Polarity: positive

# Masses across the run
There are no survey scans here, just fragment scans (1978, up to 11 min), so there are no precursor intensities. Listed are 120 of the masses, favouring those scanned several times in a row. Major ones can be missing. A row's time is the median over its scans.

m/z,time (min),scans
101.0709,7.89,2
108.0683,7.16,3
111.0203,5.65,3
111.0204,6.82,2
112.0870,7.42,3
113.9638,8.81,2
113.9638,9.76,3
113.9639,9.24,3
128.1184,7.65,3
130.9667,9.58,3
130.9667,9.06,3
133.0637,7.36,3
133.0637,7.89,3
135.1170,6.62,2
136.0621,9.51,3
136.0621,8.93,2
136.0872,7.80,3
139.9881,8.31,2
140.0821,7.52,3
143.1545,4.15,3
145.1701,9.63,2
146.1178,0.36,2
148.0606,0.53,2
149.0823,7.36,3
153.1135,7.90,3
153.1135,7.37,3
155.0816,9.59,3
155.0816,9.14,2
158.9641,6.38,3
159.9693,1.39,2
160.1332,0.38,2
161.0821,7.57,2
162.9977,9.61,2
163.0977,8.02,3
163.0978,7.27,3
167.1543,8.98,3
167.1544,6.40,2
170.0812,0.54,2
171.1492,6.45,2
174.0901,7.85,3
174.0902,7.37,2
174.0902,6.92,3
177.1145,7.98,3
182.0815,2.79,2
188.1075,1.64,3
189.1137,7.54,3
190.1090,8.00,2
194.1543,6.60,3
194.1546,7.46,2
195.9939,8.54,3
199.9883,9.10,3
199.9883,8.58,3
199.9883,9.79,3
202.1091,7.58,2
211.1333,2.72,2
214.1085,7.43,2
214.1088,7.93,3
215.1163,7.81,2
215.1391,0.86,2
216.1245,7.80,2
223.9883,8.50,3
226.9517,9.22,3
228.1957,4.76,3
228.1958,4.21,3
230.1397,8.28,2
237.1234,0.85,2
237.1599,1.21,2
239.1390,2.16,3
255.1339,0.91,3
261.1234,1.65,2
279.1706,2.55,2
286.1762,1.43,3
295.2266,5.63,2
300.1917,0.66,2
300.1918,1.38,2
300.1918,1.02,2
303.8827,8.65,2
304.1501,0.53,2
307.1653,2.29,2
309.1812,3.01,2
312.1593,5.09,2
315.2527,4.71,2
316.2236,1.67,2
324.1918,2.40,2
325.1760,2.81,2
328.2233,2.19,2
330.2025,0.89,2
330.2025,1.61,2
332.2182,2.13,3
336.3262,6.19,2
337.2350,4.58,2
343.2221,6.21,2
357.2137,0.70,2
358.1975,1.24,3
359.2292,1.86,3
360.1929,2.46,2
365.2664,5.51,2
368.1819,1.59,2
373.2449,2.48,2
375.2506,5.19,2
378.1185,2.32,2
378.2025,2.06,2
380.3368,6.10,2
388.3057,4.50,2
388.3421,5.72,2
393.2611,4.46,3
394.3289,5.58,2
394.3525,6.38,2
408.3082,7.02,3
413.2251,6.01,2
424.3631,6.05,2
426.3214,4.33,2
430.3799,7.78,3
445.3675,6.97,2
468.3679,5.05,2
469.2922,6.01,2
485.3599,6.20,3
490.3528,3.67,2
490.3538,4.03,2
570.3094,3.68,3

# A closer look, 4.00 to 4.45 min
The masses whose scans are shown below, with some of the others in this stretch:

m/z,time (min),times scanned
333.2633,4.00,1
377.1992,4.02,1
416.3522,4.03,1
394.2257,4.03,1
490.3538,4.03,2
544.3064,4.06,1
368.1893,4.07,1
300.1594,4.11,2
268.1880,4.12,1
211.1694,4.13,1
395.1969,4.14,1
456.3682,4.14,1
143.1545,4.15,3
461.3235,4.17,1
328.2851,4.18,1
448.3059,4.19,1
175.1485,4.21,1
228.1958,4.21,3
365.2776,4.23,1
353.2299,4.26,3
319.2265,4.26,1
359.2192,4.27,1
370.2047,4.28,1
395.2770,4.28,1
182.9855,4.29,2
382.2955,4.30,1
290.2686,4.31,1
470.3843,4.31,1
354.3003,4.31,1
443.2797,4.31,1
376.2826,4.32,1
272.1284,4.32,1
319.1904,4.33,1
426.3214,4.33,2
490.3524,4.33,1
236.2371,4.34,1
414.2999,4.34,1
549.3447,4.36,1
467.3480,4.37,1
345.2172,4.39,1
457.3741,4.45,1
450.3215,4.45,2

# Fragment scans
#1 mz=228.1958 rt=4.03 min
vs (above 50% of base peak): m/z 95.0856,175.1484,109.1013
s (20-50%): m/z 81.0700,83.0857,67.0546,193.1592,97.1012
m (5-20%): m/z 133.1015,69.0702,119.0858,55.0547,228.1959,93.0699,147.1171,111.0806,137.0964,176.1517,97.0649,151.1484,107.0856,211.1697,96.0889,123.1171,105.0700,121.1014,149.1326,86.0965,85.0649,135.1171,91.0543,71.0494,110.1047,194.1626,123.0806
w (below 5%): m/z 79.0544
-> Composition C13H26NO2+; not identified further. Estimated probability 1.00.
Annotated peaks:
228.1959 C13H26NO2+ precursor
211.1697 C13H23O2+ loss of NH3
193.1592 C13H21O+ loss of H2O + NH3
175.1484 C13H19+ loss of 2 H2O + NH3
151.1484 C11H19+ loss of C2H7NO2
149.1326 C11H17+
147.1171 C11H15+
135.1171 C10H15+
133.1015 C10H13+
123.1171 C9H15+
123.0806 C8H11O+
121.1014 C9H13+
119.0858 C9H11+
111.0806 C7H11O+
109.1013 C8H13+
107.0856 C8H11+
105.0700 C8H9+
97.1012 C7H13+
97.0649 C6H9O+
95.0856 C7H11+
93.0699 C7H9+
91.0543 C7H7+
86.0965 C5H12N+
85.0649 C5H9O+
83.0857 C6H11+
81.0700 C6H9+
79.0544 C6H7+
71.0494 C4H7O+
69.0702 C5H9+
67.0546 C5H7+
55.0547 C4H7+

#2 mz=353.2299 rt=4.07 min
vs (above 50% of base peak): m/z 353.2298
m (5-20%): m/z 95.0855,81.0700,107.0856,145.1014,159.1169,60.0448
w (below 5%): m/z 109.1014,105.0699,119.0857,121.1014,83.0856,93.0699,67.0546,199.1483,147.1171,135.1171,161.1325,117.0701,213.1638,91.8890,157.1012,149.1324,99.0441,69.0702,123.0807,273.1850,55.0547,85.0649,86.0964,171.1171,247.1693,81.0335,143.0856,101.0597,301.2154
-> By mass alone: 171.1171 C13H15+, 161.1325 C12H17+, 159.1169 C12H15+, 157.1012 C12H13+, 149.1324 C11H17+, 147.1171 C11H15+, 145.1014 C11H13+, 143.0856 C11H11+, 135.1171 C10H15+, 123.0807 C8H11O+, 121.1014 C9H13+, 119.0857 C9H11+, 117.0701 C9H9+, 109.1014 C8H13+, 107.0856 C8H11+, 105.0699 C8H9+, 101.0597 C5H9O2+, 99.0441 C5H7O2+, 95.0855 C7H11+, 93.0699 C7H9+, 86.0964 C5H12N+, 85.0649 C5H9O+, 83.0856 C6H11+, 81.0700 C6H9+, 81.0335 C5H5O+, 69.0702 C5H9+, 67.0546 C5H7+, 60.0448 C2H6NO+, 55.0547 C4H7+. Formula: undetermined. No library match.

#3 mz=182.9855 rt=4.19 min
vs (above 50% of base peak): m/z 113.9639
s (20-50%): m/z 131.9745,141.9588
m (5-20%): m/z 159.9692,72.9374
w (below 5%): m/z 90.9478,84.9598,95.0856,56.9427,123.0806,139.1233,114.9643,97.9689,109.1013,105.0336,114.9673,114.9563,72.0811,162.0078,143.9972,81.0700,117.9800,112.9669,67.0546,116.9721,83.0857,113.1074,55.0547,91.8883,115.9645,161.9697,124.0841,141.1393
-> Reads as inorganic or metal-containing ion. Estimated probability 0.80.

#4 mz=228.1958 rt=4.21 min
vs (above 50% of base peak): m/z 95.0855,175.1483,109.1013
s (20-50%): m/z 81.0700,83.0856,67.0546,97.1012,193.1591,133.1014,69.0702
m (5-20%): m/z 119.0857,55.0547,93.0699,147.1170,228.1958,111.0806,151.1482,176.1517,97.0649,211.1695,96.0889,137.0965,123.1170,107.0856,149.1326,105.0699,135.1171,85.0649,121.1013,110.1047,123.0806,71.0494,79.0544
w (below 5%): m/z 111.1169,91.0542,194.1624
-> Composition C13H26NO2+; not identified further. Estimated probability 1.00.
Annotated peaks:
228.1958 C13H26NO2+ precursor
211.1695 C13H23O2+ loss of NH3
193.1591 C13H21O+ loss of H2O + NH3
175.1483 C13H19+ loss of 2 H2O + NH3
151.1482 C11H19+ loss of C2H7NO2
149.1326 C11H17+
147.1170 C11H15+
135.1171 C10H15+
133.1014 C10H13+
123.1170 C9H15+
123.0806 C8H11O+
121.1013 C9H13+
119.0857 C9H11+
111.1169 C8H15+
111.0806 C7H11O+
109.1013 C8H13+
107.0856 C8H11+
105.0699 C8H9+
97.1012 C7H13+
97.0649 C6H9O+
95.0855 C7H11+
93.0699 C7H9+
91.0542 C7H7+
85.0649 C5H9O+
83.0856 C6H11+
81.0700 C6H9+
79.0544 C6H7+
71.0494 C4H7O+
69.0702 C5H9+
67.0546 C5H7+
55.0547 C4H7+

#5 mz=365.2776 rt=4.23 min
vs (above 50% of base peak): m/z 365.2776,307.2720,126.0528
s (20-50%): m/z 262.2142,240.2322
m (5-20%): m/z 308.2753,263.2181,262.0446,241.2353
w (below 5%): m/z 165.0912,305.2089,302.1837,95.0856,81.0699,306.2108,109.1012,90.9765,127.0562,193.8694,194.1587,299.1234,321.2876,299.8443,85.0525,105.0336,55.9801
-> Lauramidopropyl betaine, CCCCCCCCCCCC(=O)NCCC[N+](C)(C)CC(=O)[O-] or a close isomer (C19H38N2O3, [M+Na]+). Estimated probability 0.91. Class: Carboxylic acids and derivatives.
Annotated peaks:
365.2776 C19H38N2NaO3+ precursor
307.2720 C17H36N2NaO+ loss of C2H2O2
305.2089 C17H30NaO3+ loss of C2H8N2
262.2142 C15H29NNaO+
240.2322 C15H30NO+
165.0912 C10H13O2+
126.0528 C4H9NNaO2+
95.0856 C7H11+

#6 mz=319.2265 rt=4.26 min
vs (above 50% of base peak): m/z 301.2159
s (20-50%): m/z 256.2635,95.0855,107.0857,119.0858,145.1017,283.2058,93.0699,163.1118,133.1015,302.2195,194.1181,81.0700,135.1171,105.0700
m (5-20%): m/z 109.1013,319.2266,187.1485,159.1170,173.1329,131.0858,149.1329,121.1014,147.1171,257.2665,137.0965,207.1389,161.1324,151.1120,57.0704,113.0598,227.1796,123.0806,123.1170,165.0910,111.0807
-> Composition C20H31O3+; not identified further. Estimated probability 1.00.
Annotated peaks:
319.2266 C20H31O3+ precursor
301.2159 C20H29O2+ loss of H2O
283.2058 C20H27O+ loss of 2 H2O
227.1796 C17H23+ loss of C3H8O3
207.1389 C13H19O2+
187.1485 C14H19+
173.1329 C13H17+
165.0910 C10H13O2+
163.1118 C11H15O+
161.1324 C12H17+
159.1170 C12H15+
151.1120 C10H15O+
149.1329 C11H17+
147.1171 C11H15+
145.1017 C11H13+
137.0965 C9H13O+
135.1171 C10H15+
133.1015 C10H13+
131.0858 C10H11+
123.1170 C9H15+
123.0806 C8H11O+
121.1014 C9H13+
119.0858 C9H11+
113.0598 C6H9O2+
111.0807 C7H11O+
109.1013 C8H13+
107.0857 C8H11+
105.0700 C8H9+
95.0855 C7H11+
93.0699 C7H9+
81.0700 C6H9+
57.0704 C4H9+
Ranked candidates for C20H30O3 [M+H]+:
Steviol, C=C1CC23CCC4C(C)(C(=O)O)CCCC4(C)C2CCC1(O)C3, p=0.14
CC1CCC2(C)C(CO)=CCCC2C1(C)CCC1=COC(=O)C1, p=0.03
not listed, p=0.83

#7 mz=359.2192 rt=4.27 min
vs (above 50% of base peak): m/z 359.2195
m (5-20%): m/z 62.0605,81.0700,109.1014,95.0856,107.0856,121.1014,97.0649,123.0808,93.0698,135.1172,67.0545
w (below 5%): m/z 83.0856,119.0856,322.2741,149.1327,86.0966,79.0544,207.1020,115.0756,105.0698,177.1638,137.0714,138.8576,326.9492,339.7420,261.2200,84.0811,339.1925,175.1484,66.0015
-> By mass alone: 149.1327 C11H17+, 137.0714 C7H9N2O+, 135.1172 C10H15+, 123.0808 C8H11O+, 121.1014 C9H13+, 119.0856 C9H11+, 115.0756 C6H11O2+, 109.1014 C8H13+, 107.0856 C8H11+, 105.0698 C8H9+, 97.0649 C6H9O+, 95.0856 C7H11+, 93.0698 C7H9+, 86.0966 C5H12N+, 84.0811 C5H10N+, 83.0856 C6H11+, 81.0700 C6H9+, 79.0544 C6H7+, 67.0545 C5H7+, 62.0605 C2H8NO+. Ranked ion formulas (unconfirmed): C18H27N6O2+, score 0.27. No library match.

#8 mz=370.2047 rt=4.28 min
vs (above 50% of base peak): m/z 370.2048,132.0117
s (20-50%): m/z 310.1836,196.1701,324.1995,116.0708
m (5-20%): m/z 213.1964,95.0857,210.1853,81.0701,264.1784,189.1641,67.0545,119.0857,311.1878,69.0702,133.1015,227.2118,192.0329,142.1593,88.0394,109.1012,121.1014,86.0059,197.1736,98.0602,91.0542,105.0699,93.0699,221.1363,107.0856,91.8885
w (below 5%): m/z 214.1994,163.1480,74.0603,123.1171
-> Ion C19H32NO4S+, likely [M+H]+ of C19H31NO4S; structure open. Estimated probability 0.85. Class: Carboxylic acids and derivatives.
Annotated peaks:
370.2048 C19H32NO4S+ precursor
324.1995 C18H30NO2S+ loss of CH2O2
310.1836 C17H28NO2S+ loss of C2H4O2
264.1784 C16H26NS+
210.1853 C13H24NO+
196.1701 C12H22NO+
192.0329 C6H10NO4S+
189.1641 C14H21+
163.1480 C12H19+
142.1593 C9H20N+
133.1015 C10H13+
132.0117 C4H6NO2S+
123.1171 C9H15+
121.1014 C9H13+
119.0857 C9H11+
116.0708 C5H10NO2+
109.1012 C8H13+
107.0856 C8H11+
105.0699 C8H9+
98.0602 C5H8NO+
95.0857 C7H11+
93.0699 C7H9+
91.0542 C7H7+
88.0394 C3H6NO2+
86.0059 C3H4NS+
81.0701 C6H9+
74.0603 C3H8NO+
69.0702 C5H9+
67.0545 C5H7+

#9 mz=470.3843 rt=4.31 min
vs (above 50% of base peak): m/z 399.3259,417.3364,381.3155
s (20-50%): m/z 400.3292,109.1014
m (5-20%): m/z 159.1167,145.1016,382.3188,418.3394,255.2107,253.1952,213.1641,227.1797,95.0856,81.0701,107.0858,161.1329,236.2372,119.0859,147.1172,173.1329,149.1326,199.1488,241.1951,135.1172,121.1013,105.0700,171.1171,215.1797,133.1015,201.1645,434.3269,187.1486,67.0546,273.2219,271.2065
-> Ion C27H52NO5+, likely [M+NH4]+ of C27H48O5; structure open. Estimated probability 0.99. Class: Steroids and steroid derivatives.
Annotated peaks:
417.3364 C27H45O3+ loss of 2 H2O + NH3
399.3259 C27H43O2+
381.3155 C27H41O+
255.2107 C19H27+
253.1952 C19H25+
241.1951 C18H25+
236.2372 C16H30N+
227.1797 C17H23+
215.1797 C16H23+
213.1641 C16H21+
201.1645 C15H21+
199.1488 C15H19+
187.1486 C14H19+
173.1329 C13H17+
171.1171 C13H15+
161.1329 C12H17+
159.1167 C12H15+
149.1326 C11H17+
147.1172 C11H15+
145.1016 C11H13+
135.1172 C10H15+
133.1015 C10H13+
121.1013 C9H13+
119.0859 C9H11+
109.1014 C8H13+
107.0858 C8H11+
105.0700 C8H9+
95.0856 C7H11+
81.0701 C6H9+
67.0546 C5H7+
Ranked candidates for C27H48O5 [M+NH4]+:
5beta-Bufol, CC(CCCC(C)(O)CO)C1CCC2C3C(O)CC4CC(O)CCC4(C)C3CC(O)C12C, p=0.14
5b-Cholestane-3a,7a,12a,24,25-pentol, CC(CCC(O)C(C)(C)O)C1CCC2C3C(O)CC4CC(O)CCC4(C)C3CC(O)C12C, p=0.08
5b-Cholestane-3a,7a,12a,23R,25-pentol, CC(CC(O)CC(C)(C)O)C1CCC2C3C(O)CC4CC(O)CCC4(C)C3CC(O)C12C, p=0.05
5beta-cholestane-3alpha,7alpha,12alpha,24,26-pentol, CC(CO)C(O)CCC(C)C1CCC2C3C(O)CC4CC(O)CCC4(C)C3CC(O)C12C, p=0.04
not listed, p=0.69

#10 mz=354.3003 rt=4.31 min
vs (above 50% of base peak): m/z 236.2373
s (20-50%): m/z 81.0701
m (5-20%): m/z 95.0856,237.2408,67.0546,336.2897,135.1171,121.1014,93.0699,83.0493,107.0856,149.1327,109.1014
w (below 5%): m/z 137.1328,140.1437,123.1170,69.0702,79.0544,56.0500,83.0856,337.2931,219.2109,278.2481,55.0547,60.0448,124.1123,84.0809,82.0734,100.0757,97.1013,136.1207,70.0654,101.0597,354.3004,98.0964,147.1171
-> Ion C21H40NO3+, likely [M+H]+ of C21H39NO3; structure open. Estimated probability 0.90.
Annotated peaks:
354.3004 C21H40NO3+ precursor
336.2897 C21H38NO2+ loss of H2O
236.2373 C16H30N+
149.1327 C11H17+
140.1437 C9H18N+
137.1328 C10H17+
135.1171 C10H15+
123.1170 C9H15+
121.1014 C9H13+
109.1014 C8H13+
107.0856 C8H11+
95.0856 C7H11+
93.0699 C7H9+
83.0493 C5H7O+
81.0701 C6H9+
79.0544 C6H7+
69.0702 C5H9+
67.0546 C5H7+

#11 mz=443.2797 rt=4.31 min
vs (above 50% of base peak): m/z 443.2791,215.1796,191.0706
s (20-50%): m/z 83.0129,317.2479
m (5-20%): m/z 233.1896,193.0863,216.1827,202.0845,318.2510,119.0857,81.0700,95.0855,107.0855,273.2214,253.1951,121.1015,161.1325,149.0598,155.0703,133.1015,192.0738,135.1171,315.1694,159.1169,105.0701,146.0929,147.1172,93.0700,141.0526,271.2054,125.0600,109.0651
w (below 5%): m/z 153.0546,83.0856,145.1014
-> Best ion formula, uncertain: C27H39O5+. Estimated probability 0.78.
Annotated peaks:
443.2791 C27H39O5+ precursor
317.2479 C21H33O2+
273.2214 C19H29O+
271.2054 C19H27O+
253.1951 C19H25+
233.1896 C16H25O+
215.1796 C16H23+
193.0863 C11H13O3+
191.0706 C11H11O3+
161.1325 C12H17+
159.1169 C12H15+
155.0703 C8H11O3+
153.0546 C8H9O3+
149.0598 C9H9O2+
147.1172 C11H15+
145.1014 C11H13+
135.1171 C10H15+
133.1015 C10H13+
125.0600 C7H9O2+
121.1015 C9H13+
119.0857 C9H11+
109.0651 C7H9O+
107.0855 C8H11+
105.0701 C8H9+
95.0855 C7H11+
93.0700 C7H9+
83.0856 C6H11+
83.0129 C4H3O2+
81.0700 C6H9+

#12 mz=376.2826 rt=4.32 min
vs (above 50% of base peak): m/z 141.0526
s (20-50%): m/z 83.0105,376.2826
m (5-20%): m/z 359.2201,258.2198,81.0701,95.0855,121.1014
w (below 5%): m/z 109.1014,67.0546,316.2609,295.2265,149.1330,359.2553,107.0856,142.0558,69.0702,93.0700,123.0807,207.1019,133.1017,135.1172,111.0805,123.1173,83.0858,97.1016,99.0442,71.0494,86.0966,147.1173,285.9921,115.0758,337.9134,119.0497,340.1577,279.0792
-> Appears at about the same time as scan 10, and the two masses fit one molecule, C21H39NO3, as [M+H]+ there and [M+Na]+ here. That would make the ion C21H39NNaO3+.
Annotated peaks:
376.2826 C21H39NNaO3+ precursor
316.2609 C19H35NNaO+ loss of C2H4O2
295.2265 C18H31O3+ loss of C3H8NNa
258.2198 C16H29NNa+
141.0526 C5H10NaO3+
121.1014 C9H13+
109.1014 C8H13+
95.0855 C7H11+
83.0105 C2H4NaO2+
81.0701 C6H9+
67.0546 C5H7+

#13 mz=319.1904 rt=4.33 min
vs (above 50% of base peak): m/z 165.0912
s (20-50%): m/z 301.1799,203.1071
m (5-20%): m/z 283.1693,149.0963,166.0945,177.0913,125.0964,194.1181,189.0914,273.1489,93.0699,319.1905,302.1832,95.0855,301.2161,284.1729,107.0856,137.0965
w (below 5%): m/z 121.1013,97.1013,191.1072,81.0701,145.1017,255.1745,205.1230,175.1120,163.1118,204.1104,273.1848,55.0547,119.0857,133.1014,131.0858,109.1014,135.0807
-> Composition C19H27O4+; not identified further. Estimated probability 1.00.
Annotated peaks:
319.1905 C19H27O4+ precursor
301.1799 C19H25O3+ loss of H2O
283.1693 C19H23O2+ loss of 2 H2O
273.1489 C17H21O3+ loss of C2H6O
203.1071 C13H15O2+
191.1072 C12H15O2+
189.0914 C12H13O2+
177.0913 C11H13O2+
165.0912 C10H13O2+
149.0963 C10H13O+
137.0965 C9H13O+
125.0964 C8H13O+
121.1013 C9H13+
107.0856 C8H11+
97.1013 C7H13+
95.0855 C7H11+
93.0699 C7H9+
81.0701 C6H9+

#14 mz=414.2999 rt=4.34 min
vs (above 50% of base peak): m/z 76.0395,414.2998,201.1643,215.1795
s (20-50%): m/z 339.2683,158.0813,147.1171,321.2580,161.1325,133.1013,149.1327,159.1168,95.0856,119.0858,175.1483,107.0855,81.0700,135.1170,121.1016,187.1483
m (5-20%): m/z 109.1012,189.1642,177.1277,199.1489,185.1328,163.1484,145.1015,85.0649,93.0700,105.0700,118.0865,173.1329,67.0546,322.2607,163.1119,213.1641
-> Composition C26H40NO3+; not identified further. Estimated probability 1.00. Class: Steroids and steroid derivatives. Possibly formed in the source.
Annotated peaks:
414.2998 C26H40NO3+ precursor
339.2683 C24H35O+ loss of C2H5NO2
321.2580 C24H33+ loss of C2H7NO3
215.1795 C16H23+
213.1641 C16H21+
201.1643 C15H21+
199.1489 C15H19+
189.1642 C14H21+
187.1483 C14H19+
185.1328 C14H17+
177.1277 C12H17O+
175.1483 C13H19+
173.1329 C13H17+
163.1484 C12H19+
163.1119 C11H15O+
161.1325 C12H17+
159.1168 C12H15+
158.0813 C7H12NO3+
149.1327 C11H17+
147.1171 C11H15+
145.1015 C11H13+
135.1170 C10H15+
133.1013 C10H13+
121.1016 C9H13+
119.0858 C9H11+
118.0865 C5H12NO2+
109.1012 C8H13+
107.0855 C8H11+
105.0700 C8H9+
95.0856 C7H11+
93.0700 C7H9+
85.0649 C5H9O+
81.0700 C6H9+
76.0395 C2H6NO2+
67.0546 C5H7+

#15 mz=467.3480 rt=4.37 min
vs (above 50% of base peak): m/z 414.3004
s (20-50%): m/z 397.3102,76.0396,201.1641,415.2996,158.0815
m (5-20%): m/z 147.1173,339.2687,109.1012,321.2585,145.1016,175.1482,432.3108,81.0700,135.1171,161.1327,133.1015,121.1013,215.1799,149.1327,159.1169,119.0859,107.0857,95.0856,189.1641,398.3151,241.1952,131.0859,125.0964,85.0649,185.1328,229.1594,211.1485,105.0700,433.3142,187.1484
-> Likely Glycoursodeoxycholic acid, CC(CCC(=O)NCC(=O)O)C1CCC2C3C(O)CC4CC(O)CCC4(C)C3CCC12C or a close isomer (C26H43NO5, [M+NH4]+). Estimated probability 0.81. Class: Steroids and steroid derivatives.
Annotated peaks:
432.3108 C26H42NO4+ loss of H2O + NH3
414.3004 C26H40NO3+ loss of 2 H2O + NH3
339.2687 C24H35O+
321.2585 C24H33+
241.1952 C18H25+
229.1594 C16H21O+
215.1799 C16H23+
211.1485 C16H19+
201.1641 C15H21+
189.1641 C14H21+
187.1484 C14H19+
185.1328 C14H17+
175.1482 C13H19+
161.1327 C12H17+
159.1169 C12H15+
158.0815 C7H12NO3+
149.1327 C11H17+
147.1173 C11H15+
145.1016 C11H13+
135.1171 C10H15+
133.1015 C10H13+
131.0859 C10H11+
125.0964 C8H13O+
121.1013 C9H13+
119.0859 C9H11+
109.1012 C8H13+
107.0857 C8H11+
105.0700 C8H9+
95.0856 C7H11+
85.0649 C5H9O+
81.0700 C6H9+
76.0396 C2H6NO2+

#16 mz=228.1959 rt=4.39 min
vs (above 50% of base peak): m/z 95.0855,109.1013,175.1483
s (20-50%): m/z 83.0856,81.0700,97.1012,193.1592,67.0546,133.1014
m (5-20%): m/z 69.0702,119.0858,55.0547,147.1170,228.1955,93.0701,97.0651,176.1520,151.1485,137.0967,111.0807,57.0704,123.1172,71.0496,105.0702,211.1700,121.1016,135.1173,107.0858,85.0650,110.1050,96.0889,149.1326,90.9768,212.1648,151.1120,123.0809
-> Composition C13H26NO2+; not identified further. Estimated probability 1.00. Class: Fatty Acyls.
Annotated peaks:
228.1955 C13H26NO2+ precursor
212.1648 C12H22NO2+ loss of CH4
211.1700 C13H23O2+ loss of NH3
193.1592 C13H21O+ loss of H2O + NH3
175.1483 C13H19+ loss of 2 H2O + NH3
151.1485 C11H19+ loss of C2H7NO2
151.1120 C10H15O+
149.1326 C11H17+
147.1170 C11H15+
135.1173 C10H15+
133.1014 C10H13+
123.1172 C9H15+
123.0809 C8H11O+
121.1016 C9H13+
119.0858 C9H11+
111.0807 C7H11O+
109.1013 C8H13+
107.0858 C8H11+
105.0702 C8H9+
97.1012 C7H13+
97.0651 C6H9O+
95.0855 C7H11+
93.0701 C7H9+
85.0650 C5H9O+
83.0856 C6H11+
81.0700 C6H9+
71.0496 C4H7O+
69.0702 C5H9+
67.0546 C5H7+
57.0704 C4H9+
55.0547 C4H7+

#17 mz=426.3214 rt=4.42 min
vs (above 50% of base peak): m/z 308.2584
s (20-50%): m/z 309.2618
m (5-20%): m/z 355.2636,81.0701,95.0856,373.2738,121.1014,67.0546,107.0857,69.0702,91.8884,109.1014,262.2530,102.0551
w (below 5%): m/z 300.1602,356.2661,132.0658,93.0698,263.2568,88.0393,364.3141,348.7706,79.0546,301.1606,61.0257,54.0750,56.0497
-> Composition C24H44NO5+; not identified further. Estimated probability 0.96.
Annotated peaks:
373.2738 C24H37O3+ loss of 2 H2O + NH3
355.2636 C24H35O2+
308.2584 C19H34NO2+
262.2530 C18H32N+
132.0658 C5H10NO3+
121.1014 C9H13+
109.1014 C8H13+
107.0857 C8H11+
102.0551 C4H8NO2+
95.0856 C7H11+
93.0698 C7H9+
81.0701 C6H9+
69.0702 C5H9+
67.0546 C5H7+

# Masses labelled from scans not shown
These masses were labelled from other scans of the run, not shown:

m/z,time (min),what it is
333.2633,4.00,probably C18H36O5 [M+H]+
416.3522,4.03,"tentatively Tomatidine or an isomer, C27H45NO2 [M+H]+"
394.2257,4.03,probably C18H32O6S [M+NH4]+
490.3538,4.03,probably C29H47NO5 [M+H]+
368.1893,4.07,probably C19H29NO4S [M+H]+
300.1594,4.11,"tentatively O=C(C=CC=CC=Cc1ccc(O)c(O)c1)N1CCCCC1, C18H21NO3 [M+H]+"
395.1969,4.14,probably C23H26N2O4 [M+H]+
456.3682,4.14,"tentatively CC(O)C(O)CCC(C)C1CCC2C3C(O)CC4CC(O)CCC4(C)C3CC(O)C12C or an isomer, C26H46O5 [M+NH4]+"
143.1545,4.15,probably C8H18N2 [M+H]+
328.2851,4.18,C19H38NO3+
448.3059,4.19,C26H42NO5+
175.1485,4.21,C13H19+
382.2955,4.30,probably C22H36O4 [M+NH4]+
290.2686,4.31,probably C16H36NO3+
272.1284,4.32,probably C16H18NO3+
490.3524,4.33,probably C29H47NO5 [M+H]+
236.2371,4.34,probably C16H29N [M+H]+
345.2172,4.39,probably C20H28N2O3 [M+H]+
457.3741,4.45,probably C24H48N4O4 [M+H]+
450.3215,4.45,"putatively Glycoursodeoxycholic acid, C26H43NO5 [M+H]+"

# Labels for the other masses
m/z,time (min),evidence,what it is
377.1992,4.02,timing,probably [M+H]+ of the molecule that gives 394.2257 (C18H32O6S)
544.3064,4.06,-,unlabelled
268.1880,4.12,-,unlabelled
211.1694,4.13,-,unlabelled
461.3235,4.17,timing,probably [M+Na]+ of the molecule that gives 456.3682 (C26H46O5)
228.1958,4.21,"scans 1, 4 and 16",C13H26NO2+
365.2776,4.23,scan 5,"Lauramidopropyl betaine or an isomer, C19H38N2O3 [M+Na]+, usually a lab contaminant"
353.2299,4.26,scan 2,unlabelled
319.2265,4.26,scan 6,C20H31O3+
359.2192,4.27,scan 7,unlabelled
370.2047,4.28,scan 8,probably C19H31NO4S [M+H]+
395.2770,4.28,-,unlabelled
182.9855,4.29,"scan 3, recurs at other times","probably an inorganic or metal-containing ion (perhaps background, or a peak's tail)"
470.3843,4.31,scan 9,probably C27H48O5 [M+NH4]+
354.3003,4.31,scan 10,probably C21H39NO3 [M+H]+
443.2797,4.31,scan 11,tentatively C27H39O5+
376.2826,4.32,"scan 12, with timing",probably [M+Na]+ of the molecule that gives 354.3003 (C21H39NO3)
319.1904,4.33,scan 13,C19H27O4+
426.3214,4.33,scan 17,C24H44NO5+
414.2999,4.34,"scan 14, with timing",probably [M+H-2H2O]+ of the molecule that gives 467.3480 (likely Glycoursodeoxycholic acid or an isomer)
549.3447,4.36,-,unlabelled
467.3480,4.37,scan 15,"likely Glycoursodeoxycholic acid or an isomer, C26H43NO5 [M+NH4]+"

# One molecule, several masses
- At 4.03 min, 2 masses probably come from one molecule, C18H32O6S: 394.2257 [M+NH4]+ and 377.1992 [M+H]+.
- At 4.14 min, 2 masses probably come from one molecule, tentatively CC(O)C(O)CCC(C)C1CCC2C3C(O)CC4CC(O)CCC4(C)C3CC(O)C12C or an isomer (C26H46O5): 456.3682 [M+NH4]+ and 461.3235 [M+Na]+.
- At 4.31 min, 2 masses probably come from one molecule, C21H39NO3: 354.3003 [M+H]+ and 376.2826 [M+Na]+.
- At 4.37 min, 2 masses probably come from one molecule, likely Glycoursodeoxycholic acid or an isomer (C26H43NO5): 467.3480 [M+NH4]+ and 414.2999 [M+H-2H2O]+.